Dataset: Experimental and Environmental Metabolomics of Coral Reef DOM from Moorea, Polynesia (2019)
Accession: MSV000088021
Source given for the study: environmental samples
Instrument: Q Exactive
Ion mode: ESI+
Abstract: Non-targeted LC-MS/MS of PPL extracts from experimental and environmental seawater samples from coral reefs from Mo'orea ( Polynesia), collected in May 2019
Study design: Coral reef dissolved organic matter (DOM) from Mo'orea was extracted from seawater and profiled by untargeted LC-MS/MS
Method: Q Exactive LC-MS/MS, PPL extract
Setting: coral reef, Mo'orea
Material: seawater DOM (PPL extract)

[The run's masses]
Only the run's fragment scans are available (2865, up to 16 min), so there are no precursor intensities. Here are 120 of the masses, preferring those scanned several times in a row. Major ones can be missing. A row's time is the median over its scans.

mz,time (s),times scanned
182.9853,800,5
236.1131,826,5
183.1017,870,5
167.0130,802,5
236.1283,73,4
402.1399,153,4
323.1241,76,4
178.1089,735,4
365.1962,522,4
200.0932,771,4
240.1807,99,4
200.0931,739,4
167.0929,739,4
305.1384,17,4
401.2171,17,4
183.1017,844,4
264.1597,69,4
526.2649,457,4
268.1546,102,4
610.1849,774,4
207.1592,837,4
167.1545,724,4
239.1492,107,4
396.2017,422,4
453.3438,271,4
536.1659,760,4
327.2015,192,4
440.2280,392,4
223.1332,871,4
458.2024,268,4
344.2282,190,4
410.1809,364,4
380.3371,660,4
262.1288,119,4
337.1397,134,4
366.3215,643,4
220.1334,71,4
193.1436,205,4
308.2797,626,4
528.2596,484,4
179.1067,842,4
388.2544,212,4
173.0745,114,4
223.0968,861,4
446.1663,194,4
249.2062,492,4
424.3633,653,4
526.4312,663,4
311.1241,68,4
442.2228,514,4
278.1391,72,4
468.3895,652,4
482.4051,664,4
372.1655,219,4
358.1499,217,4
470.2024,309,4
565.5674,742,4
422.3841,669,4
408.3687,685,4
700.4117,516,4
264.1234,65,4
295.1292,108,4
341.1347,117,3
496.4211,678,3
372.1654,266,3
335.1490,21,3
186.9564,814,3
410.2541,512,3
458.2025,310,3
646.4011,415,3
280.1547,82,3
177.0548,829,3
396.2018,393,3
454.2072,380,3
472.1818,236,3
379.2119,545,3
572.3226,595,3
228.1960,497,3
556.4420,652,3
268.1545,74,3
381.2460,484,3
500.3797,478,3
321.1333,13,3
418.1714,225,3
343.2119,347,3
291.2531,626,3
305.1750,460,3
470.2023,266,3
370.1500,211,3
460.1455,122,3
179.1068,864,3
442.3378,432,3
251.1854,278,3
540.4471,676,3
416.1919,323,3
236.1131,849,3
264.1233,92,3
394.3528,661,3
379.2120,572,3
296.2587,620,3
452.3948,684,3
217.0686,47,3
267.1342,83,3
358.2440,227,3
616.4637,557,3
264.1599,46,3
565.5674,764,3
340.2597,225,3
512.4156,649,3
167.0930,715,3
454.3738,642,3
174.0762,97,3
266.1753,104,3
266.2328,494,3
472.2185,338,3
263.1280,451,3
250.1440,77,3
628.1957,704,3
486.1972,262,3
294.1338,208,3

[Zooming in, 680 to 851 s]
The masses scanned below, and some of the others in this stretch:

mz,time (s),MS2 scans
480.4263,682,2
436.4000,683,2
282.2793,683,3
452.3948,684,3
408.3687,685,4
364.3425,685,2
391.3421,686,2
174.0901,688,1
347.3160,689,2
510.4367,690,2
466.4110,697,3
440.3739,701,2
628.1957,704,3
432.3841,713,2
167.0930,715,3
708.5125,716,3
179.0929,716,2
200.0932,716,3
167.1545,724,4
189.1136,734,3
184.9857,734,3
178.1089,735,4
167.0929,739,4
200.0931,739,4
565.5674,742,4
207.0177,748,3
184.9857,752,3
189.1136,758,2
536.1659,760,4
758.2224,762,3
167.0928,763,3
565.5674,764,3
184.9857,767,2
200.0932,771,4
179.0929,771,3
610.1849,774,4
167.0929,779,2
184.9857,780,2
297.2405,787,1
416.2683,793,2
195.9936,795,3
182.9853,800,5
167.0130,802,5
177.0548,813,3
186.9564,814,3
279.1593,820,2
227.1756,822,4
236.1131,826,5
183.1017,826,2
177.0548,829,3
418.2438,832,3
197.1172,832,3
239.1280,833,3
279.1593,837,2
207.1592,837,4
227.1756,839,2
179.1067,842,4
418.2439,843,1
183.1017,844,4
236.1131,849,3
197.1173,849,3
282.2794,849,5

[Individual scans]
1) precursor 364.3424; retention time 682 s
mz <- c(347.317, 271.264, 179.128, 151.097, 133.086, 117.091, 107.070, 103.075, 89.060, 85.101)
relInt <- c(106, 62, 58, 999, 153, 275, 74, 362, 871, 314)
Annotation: Tentatively 2-[2-(2-tetradecoxyethoxy)ethoxy]ethanol, CCCCCCCCCCCCCCOCCOCCOCCO or a related isomer (C20H42O4, [M+NH4]+). Estimated probability 0.58. Class: Organooxygen compounds.
Peak assignments:
  347.317: C20H43O4+
  271.264: C17H35O2+
  179.128: C8H19O4+
  151.097: C6H15O4+
  117.091: C6H13O2+
  107.070: C4H11O3+
  103.075: C5H11O2+
  85.101: C6H13+

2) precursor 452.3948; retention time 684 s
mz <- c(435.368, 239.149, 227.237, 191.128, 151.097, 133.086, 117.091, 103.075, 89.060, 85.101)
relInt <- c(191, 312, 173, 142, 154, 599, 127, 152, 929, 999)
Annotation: Tentatively CCCCCCCCCCCCCCOCCOCCOCCOCCOCCO or a related isomer (C24H50O6, [M+NH4]+). Estimated probability 0.66. Class: Organooxygen compounds.
Peak assignments:
  435.368: C24H51O6+
  239.149: C10H23O6+
  227.237: C15H31O+
  191.128: C9H19O4+
  151.097: C6H15O4+
  117.091: C6H13O2+
  103.075: C5H11O2+
  85.101: C6H13+

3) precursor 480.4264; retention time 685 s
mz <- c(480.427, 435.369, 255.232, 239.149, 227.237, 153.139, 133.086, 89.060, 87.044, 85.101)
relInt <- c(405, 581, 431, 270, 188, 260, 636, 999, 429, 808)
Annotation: Tentatively 2-[2-[2-[2-(2-hexadecoxyethoxy)ethoxy]ethoxy]ethoxy]ethanol, CCCCCCCCCCCCCCCCOCCOCCOCCOCCOCCO or a related isomer (C26H54O6, [M+NH4]+). Estimated probability 0.51. Class: Organooxygen compounds.
Peak assignments:
  480.427: C26H58NO6+ precursor
  435.369: C24H51O6+
  255.232: C16H31O2+
  239.149: C10H23O6+
  227.237: C15H31O+
  87.044: C4H7O2+
  85.101: C6H13+

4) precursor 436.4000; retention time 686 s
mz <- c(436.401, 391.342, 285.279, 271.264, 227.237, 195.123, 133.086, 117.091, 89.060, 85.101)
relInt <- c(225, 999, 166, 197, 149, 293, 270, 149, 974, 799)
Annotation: Tentatively 2-[2-[2-(2-hexadecoxyethoxy)ethoxy]ethoxy]ethanol, CCCCCCCCCCCCCCCCOCCOCCOCCOCCO or a related isomer (C24H50O5, [M+NH4]+). Estimated probability 0.59. Class: Organooxygen compounds.
Peak assignments:
  436.401: C24H54NO5+ precursor
  391.342: C22H47O5+
  227.237: C15H31O+
  195.123: C8H19O5+
  117.091: C6H13O2+
  85.101: C6H13+

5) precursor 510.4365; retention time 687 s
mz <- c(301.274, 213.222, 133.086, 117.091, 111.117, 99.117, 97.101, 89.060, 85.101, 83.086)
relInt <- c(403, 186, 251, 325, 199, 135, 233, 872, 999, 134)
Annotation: Tentatively CCCCCCCCCCCCCCCOCCOCCOCCOCCOCCOCCO or a related isomer (C27H56O7, [M+NH4]+). Estimated probability 0.52.
Peak assignments:
  213.222: C14H29O+
  117.091: C6H13O2+
  111.117: C8H15+
  99.117: C7H15+
  97.101: C7H13+
  85.101: C6H13+
  83.086: C6H11+

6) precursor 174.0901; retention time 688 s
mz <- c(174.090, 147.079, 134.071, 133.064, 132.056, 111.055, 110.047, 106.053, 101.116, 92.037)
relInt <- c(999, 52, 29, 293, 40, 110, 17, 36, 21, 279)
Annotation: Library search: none. Formula: undetermined. Losses from the precursor: HCN to 147.079. By mass alone: 134.071 C7H8N3+, 132.056 C7H6N3+.

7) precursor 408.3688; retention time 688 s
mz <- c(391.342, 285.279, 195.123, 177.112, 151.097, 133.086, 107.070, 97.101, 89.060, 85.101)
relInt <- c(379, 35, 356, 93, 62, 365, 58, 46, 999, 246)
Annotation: Tentatively 2-[2-[2-(2-tetradecoxyethoxy)ethoxy]ethoxy]ethanol, CCCCCCCCCCCCCCOCCOCCOCCOCCO or a related isomer (C22H46O5, [M+NH4]+). Estimated probability 0.68. Class: Organooxygen compounds.
Peak assignments:
  391.342: C22H47O5+
  195.123: C8H19O5+
  151.097: C6H15O4+
  107.070: C4H11O3+
  97.101: C7H13+
  85.101: C6H13+

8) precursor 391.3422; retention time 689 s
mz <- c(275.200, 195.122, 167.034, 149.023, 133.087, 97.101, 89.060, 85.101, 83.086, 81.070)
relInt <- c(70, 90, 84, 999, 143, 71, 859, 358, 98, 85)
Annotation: Appears at about the same time as scan 7, and together they fit one molecule, C22H46O5, as [M+NH4]+ there and [M+H]+ here. So this ion is probably C22H47O5+.
Peak assignments:
  195.122: C8H19O5+
  97.101: C7H13+
  85.101: C6H13+
  83.086: C6H11+
  81.070: C6H9+

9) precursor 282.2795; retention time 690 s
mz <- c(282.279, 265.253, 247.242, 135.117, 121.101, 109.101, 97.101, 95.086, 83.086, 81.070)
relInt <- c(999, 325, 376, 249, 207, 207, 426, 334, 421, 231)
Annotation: A weak lead: FA 18:1 amide, C18H35NO, [M+H]+. Estimated probability 0.64.
Peak assignments:
  282.279: C18H36NO+ precursor
  265.253: C18H33O+
  247.242: C18H31+
  135.117: C10H15+
  121.101: C9H13+
  109.101: C8H13+
  97.101: C7H13+
  95.086: C7H11+
  83.086: C6H11+
  81.070: C6H9+

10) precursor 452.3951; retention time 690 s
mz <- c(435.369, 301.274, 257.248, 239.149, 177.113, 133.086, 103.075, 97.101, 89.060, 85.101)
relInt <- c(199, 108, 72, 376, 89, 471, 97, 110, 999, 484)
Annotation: Tentatively CCCCCCCCCCCCCCOCCOCCOCCOCCOCCO or a related isomer (C24H50O6, [M+NH4]+). Estimated probability 0.67.
Peak assignments:
  435.369: C24H51O6+
  239.149: C10H23O6+
  103.075: C5H11O2+
  97.101: C7H13+
  85.101: C6H13+

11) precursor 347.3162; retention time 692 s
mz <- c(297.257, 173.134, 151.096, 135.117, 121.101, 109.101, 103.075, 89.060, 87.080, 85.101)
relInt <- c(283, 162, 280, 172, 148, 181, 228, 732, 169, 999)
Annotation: Elutes with scan 1, and together they fit one molecule, C20H42O4, as [M+NH4]+ there and [M+H]+ here. So this ion is probably C20H43O4+.
Peak assignments:
  151.096: C6H15O4+
  135.117: C10H15+
  121.101: C9H13+
  109.101: C8H13+
  103.075: C5H11O2+
  87.080: C5H11O+
  85.101: C6H13+

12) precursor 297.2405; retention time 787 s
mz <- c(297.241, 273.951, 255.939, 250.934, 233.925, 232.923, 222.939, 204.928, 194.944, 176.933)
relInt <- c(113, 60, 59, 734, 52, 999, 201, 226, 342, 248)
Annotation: Likely inorganic or metal-containing ion. Estimated probability 0.80.

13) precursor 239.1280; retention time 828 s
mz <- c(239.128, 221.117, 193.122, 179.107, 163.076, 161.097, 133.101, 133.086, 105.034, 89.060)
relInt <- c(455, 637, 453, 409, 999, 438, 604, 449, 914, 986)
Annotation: C13H19O4+; most likely C13H18O4 as [M+H]+. No structure assigned. Estimated probability 0.97.
Peak assignments:
  239.128: C13H19O4+ precursor
  221.117: C13H17O3+
  193.122: C12H17O2+
  179.107: C11H15O2+
  163.076: C10H11O2+
  161.097: C11H13O+
  133.101: C10H13+
  133.086: C6H13O3+
  105.034: C7H5O+
  89.060: C4H9O2+

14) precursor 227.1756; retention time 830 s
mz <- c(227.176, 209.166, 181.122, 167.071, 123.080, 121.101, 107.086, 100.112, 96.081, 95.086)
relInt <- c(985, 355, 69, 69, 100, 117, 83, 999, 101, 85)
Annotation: Tentative composition C12H23N2O2+. Estimated probability 0.83.
Peak assignments:
  227.176: C12H23N2O2+ precursor
  209.166: C12H21N2O+
  181.122: C11H17O2+
  123.080: C8H11O+
  121.101: C9H13+
  107.086: C8H11+
  100.112: C6H14N+
  96.081: C6H10N+
  95.086: C7H11+

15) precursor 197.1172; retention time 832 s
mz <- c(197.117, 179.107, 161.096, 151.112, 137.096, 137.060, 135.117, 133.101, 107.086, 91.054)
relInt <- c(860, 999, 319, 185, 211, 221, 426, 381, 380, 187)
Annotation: C11H16O3, [M+H]+: Loliolide or an isomer (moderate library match). CC1(C)CC(O)CC2(C)OC(=O)C=C12. Belongs to Organoheterocyclic compounds / Benzofurans.
Peak assignments:
  197.117: C11H17O3+ precursor
  179.107: C11H15O2+
  161.096: C11H13O+
  151.112: C10H15O+
  137.096: C9H13O+
  137.060: C8H9O2+
  135.117: C10H15+
  133.101: C10H13+
  107.086: C8H11+
  91.054: C7H7+

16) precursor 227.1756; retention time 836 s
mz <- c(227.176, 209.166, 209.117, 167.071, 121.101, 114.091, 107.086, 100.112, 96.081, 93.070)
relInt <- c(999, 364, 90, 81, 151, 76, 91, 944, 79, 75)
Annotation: Composition C12H23N2O2+; not identified further. Estimated probability 0.97.
Peak assignments:
  227.176: C12H23N2O2+ precursor
  209.166: C12H21N2O+
  121.101: C9H13+
  114.091: C6H12NO+
  107.086: C8H11+
  100.112: C6H14N+
  96.081: C6H10N+
  93.070: C7H9+

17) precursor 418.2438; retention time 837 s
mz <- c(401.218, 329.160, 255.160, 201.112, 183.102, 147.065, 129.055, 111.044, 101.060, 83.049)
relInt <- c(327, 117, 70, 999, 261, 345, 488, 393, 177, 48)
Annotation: Formula C20H32O8, ion [M+NH4]+. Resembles (AA-BD)2 cylic (O=C1CCCCC(=O)OCCCCOC(=O)CCCCC(=O)OCCCCO1) but not peak for peak; possibly an isomer.
Peak assignments:
  401.218: C20H33O8+
  255.160: C14H23O4+
  201.112: C10H17O4+
  183.102: C10H15O3+
  147.065: C6H11O4+
  129.055: C6H9O3+
  111.044: C6H7O2+
  101.060: C5H9O2+
  83.049: C5H7O+

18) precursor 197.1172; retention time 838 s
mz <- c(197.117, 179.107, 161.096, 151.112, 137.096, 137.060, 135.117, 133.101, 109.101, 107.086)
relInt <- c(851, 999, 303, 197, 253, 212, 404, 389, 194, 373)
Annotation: Level 3: C11H16O3 | [M+H]+ | Loliolide or isomer | CC1(C)CC(O)CC2(C)OC(=O)C=C12. Class: Benzofurans.
Peak assignments:
  197.117: C11H17O3+ precursor
  179.107: C11H15O2+
  161.096: C11H13O+
  151.112: C10H15O+
  137.096: C9H13O+
  137.060: C8H9O2+
  135.117: C10H15+
  133.101: C10H13+
  109.101: C8H13+
  107.086: C8H11+

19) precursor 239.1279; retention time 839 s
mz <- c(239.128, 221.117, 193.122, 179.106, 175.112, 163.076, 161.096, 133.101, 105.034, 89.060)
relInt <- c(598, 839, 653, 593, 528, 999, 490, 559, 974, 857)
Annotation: C13H19O4+; most likely C13H18O4 as [M+H]+. No structure assigned. Estimated probability 0.97.
Peak assignments:
  239.128: C13H19O4+ precursor
  221.117: C13H17O3+
  193.122: C12H17O2+
  179.106: C11H15O2+
  175.112: C12H15O+
  163.076: C10H11O2+
  161.096: C11H13O+
  133.101: C10H13+
  105.034: C7H5O+
  89.060: C4H9O2+

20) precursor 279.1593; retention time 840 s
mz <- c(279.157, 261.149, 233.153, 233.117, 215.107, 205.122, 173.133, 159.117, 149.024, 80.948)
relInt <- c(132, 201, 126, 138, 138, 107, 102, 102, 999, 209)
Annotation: Composition C16H23O4+; not identified further. Estimated probability 1.00.
Peak assignments:
  279.157: C16H23O4+ precursor
  261.149: C16H21O3+
  233.117: C14H17O3+
  215.107: C14H15O2+
  205.122: C13H17O2+
  173.133: C13H17+
  159.117: C12H15+
  149.024: C8H5O3+

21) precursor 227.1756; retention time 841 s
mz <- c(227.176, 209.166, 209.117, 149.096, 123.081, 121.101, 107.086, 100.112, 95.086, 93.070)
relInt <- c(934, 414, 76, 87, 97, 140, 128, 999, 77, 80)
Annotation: Composition C12H23N2O2+; not identified further. Estimated probability 0.97.
Peak assignments:
  227.176: C12H23N2O2+ precursor
  209.166: C12H21N2O+
  149.096: C10H13O+
  123.081: C8H11O+
  121.101: C9H13+
  107.086: C8H11+
  100.112: C6H14N+
  95.086: C7H11+
  93.070: C7H9+

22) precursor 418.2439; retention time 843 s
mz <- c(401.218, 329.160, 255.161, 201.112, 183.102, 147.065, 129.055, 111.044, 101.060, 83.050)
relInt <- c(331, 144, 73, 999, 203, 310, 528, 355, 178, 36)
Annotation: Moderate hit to (AA-BD)2 cylic, O=C1CCCCC(=O)OCCCCOC(=O)CCCCC(=O)OCCCCO1; C20H32O8 as [M+NH4]+. The formula is firmer than the structure.
Peak assignments:
  401.218: C20H33O8+
  201.112: C10H17O4+
  183.102: C10H15O3+
  147.065: C6H11O4+
  129.055: C6H9O3+
  111.044: C6H7O2+
  101.060: C5H9O2+
  83.050: C5H7O+

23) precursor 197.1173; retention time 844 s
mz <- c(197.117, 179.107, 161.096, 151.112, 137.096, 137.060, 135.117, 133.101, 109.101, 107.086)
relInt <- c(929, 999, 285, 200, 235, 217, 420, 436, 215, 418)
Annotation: C11H16O3, [M+H]+: Loliolide or an isomer (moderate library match). CC1(C)CC(O)CC2(C)OC(=O)C=C12.
Peak assignments:
  197.117: C11H17O3+ precursor
  179.107: C11H15O2+
  161.096: C11H13O+
  151.112: C10H15O+
  137.096: C9H13O+
  137.060: C8H9O2+
  135.117: C10H15+
  133.101: C10H13+
  109.101: C8H13+
  107.086: C8H11+

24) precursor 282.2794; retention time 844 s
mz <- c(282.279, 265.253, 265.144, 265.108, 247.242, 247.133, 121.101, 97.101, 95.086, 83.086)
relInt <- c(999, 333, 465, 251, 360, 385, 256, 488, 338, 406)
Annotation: Composition C18H36NO+; not identified further. Estimated probability 1.00.
Peak assignments:
  282.279: C18H36NO+ precursor
  265.253: C18H33O+
  247.242: C18H31+
  121.101: C9H13+
  97.101: C7H13+
  95.086: C7H11+
  83.086: C6H11+

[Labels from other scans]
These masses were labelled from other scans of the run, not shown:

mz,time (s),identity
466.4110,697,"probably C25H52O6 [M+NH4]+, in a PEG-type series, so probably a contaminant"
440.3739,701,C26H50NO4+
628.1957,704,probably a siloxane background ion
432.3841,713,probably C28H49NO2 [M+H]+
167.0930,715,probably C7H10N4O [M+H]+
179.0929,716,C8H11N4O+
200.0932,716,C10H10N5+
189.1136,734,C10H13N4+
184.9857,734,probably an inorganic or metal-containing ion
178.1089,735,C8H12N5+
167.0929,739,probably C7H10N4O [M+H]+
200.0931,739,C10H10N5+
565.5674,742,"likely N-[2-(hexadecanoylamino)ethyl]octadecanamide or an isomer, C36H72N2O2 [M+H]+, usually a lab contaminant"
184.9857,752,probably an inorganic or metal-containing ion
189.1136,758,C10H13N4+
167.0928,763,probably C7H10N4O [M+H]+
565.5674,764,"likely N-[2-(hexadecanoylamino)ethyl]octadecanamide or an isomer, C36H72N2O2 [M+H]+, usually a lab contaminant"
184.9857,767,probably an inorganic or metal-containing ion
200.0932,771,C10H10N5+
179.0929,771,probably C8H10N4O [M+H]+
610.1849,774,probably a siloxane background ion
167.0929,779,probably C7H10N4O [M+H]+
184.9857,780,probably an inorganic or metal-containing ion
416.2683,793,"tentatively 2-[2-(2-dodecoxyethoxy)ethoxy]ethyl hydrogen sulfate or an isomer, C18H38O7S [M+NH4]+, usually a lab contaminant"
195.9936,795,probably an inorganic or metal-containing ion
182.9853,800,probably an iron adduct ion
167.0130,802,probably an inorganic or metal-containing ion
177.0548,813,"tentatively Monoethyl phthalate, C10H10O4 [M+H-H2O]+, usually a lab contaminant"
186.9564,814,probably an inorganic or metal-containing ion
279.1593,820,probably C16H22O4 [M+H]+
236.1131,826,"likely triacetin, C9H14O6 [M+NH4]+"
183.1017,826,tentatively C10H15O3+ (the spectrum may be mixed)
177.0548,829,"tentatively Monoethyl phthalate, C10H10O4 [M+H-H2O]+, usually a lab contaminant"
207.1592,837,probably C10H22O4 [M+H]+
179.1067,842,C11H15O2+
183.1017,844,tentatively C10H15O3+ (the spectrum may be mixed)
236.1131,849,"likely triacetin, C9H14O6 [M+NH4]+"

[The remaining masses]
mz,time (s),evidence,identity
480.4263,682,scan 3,"tentatively 2-[2-[2-[2-(2-hexadecoxyethoxy)ethoxy]ethoxy]ethoxy]ethanol or an isomer, C26H54O6 [M+NH4]+, usually a lab contaminant"
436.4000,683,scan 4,"tentatively 2-[2-[2-(2-hexadecoxyethoxy)ethoxy]ethoxy]ethanol or an isomer, C24H50O5 [M+NH4]+, usually a lab contaminant"
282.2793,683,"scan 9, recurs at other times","tentatively FA 18:1 amide, C18H35NO [M+H]+, usually a lab contaminant (perhaps background, or a peak's tail)"
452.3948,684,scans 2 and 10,"tentatively CCCCCCCCCCCCCCOCCOCCOCCOCCOCCO or an isomer, C24H50O6 [M+NH4]+, usually a lab contaminant"
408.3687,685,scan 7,"tentatively 2-[2-[2-(2-tetradecoxyethoxy)ethoxy]ethoxy]ethanol or an isomer, C22H46O5 [M+NH4]+, usually a lab contaminant"
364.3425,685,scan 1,"tentatively 2-[2-(2-tetradecoxyethoxy)ethoxy]ethanol or an isomer, C20H42O4 [M+NH4]+, usually a lab contaminant"
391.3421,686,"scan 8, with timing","probably [M+H]+ of the molecule that gives 408.3687 (C22H46O5), usually a lab contaminant"
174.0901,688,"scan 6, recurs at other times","unassigned (perhaps background, or a peak's tail)"
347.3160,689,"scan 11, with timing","probably [M+H]+ of the molecule that gives 364.3425 (tentatively 2-[2-(2-tetradecoxyethoxy)ethoxy]ethanol or an isomer), usually a lab contaminant"
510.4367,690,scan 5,"tentatively CCCCCCCCCCCCCCCOCCOCCOCCOCCOCCOCCO or an isomer, C27H56O7 [M+NH4]+, usually a lab contaminant"
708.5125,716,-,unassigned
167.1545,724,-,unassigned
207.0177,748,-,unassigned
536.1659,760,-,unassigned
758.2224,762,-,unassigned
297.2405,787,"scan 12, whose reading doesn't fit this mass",unassigned
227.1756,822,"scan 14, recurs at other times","tentatively C12H23N2O2+ (perhaps background, or a peak's tail)"
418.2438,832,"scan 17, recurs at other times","tentatively (AA-BD)2 cylic or an isomer, C20H32O8 [M+NH4]+, usually a lab contaminant (perhaps background, or a peak's tail)"
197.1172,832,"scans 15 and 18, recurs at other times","tentatively Loliolide or an isomer, C11H16O3 [M+H]+ (perhaps background, or a peak's tail)"
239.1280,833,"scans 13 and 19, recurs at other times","probably C13H18O4 [M+H]+ (perhaps background, or a peak's tail)"
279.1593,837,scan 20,C16H23O4+
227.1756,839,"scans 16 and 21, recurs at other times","C12H23N2O2+ (perhaps background, or a peak's tail)"
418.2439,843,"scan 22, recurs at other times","tentatively (AA-BD)2 cylic or an isomer, C20H32O8 [M+NH4]+, usually a lab contaminant (perhaps background, or a peak's tail)"
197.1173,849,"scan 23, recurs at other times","tentatively Loliolide or an isomer, C11H16O3 [M+H]+ (perhaps background, or a peak's tail)"
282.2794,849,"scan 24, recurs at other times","C18H36NO+ (perhaps background, or a peak's tail)"

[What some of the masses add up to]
- At 685 s, 2 masses probably come from one molecule, tentatively 2-[2-[2-(2-tetradecoxyethoxy)ethoxy]ethoxy]ethanol or an isomer (C22H46O5), usually a lab contaminant: 408.3687 [M+NH4]+ and 391.3421 [M+H]+.
- At 685 s, 2 masses probably come from one molecule, tentatively 2-[2-(2-tetradecoxyethoxy)ethoxy]ethanol or an isomer (C20H42O4), usually a lab contaminant: 364.3425 [M+NH4]+ and 347.3160 [M+H]+.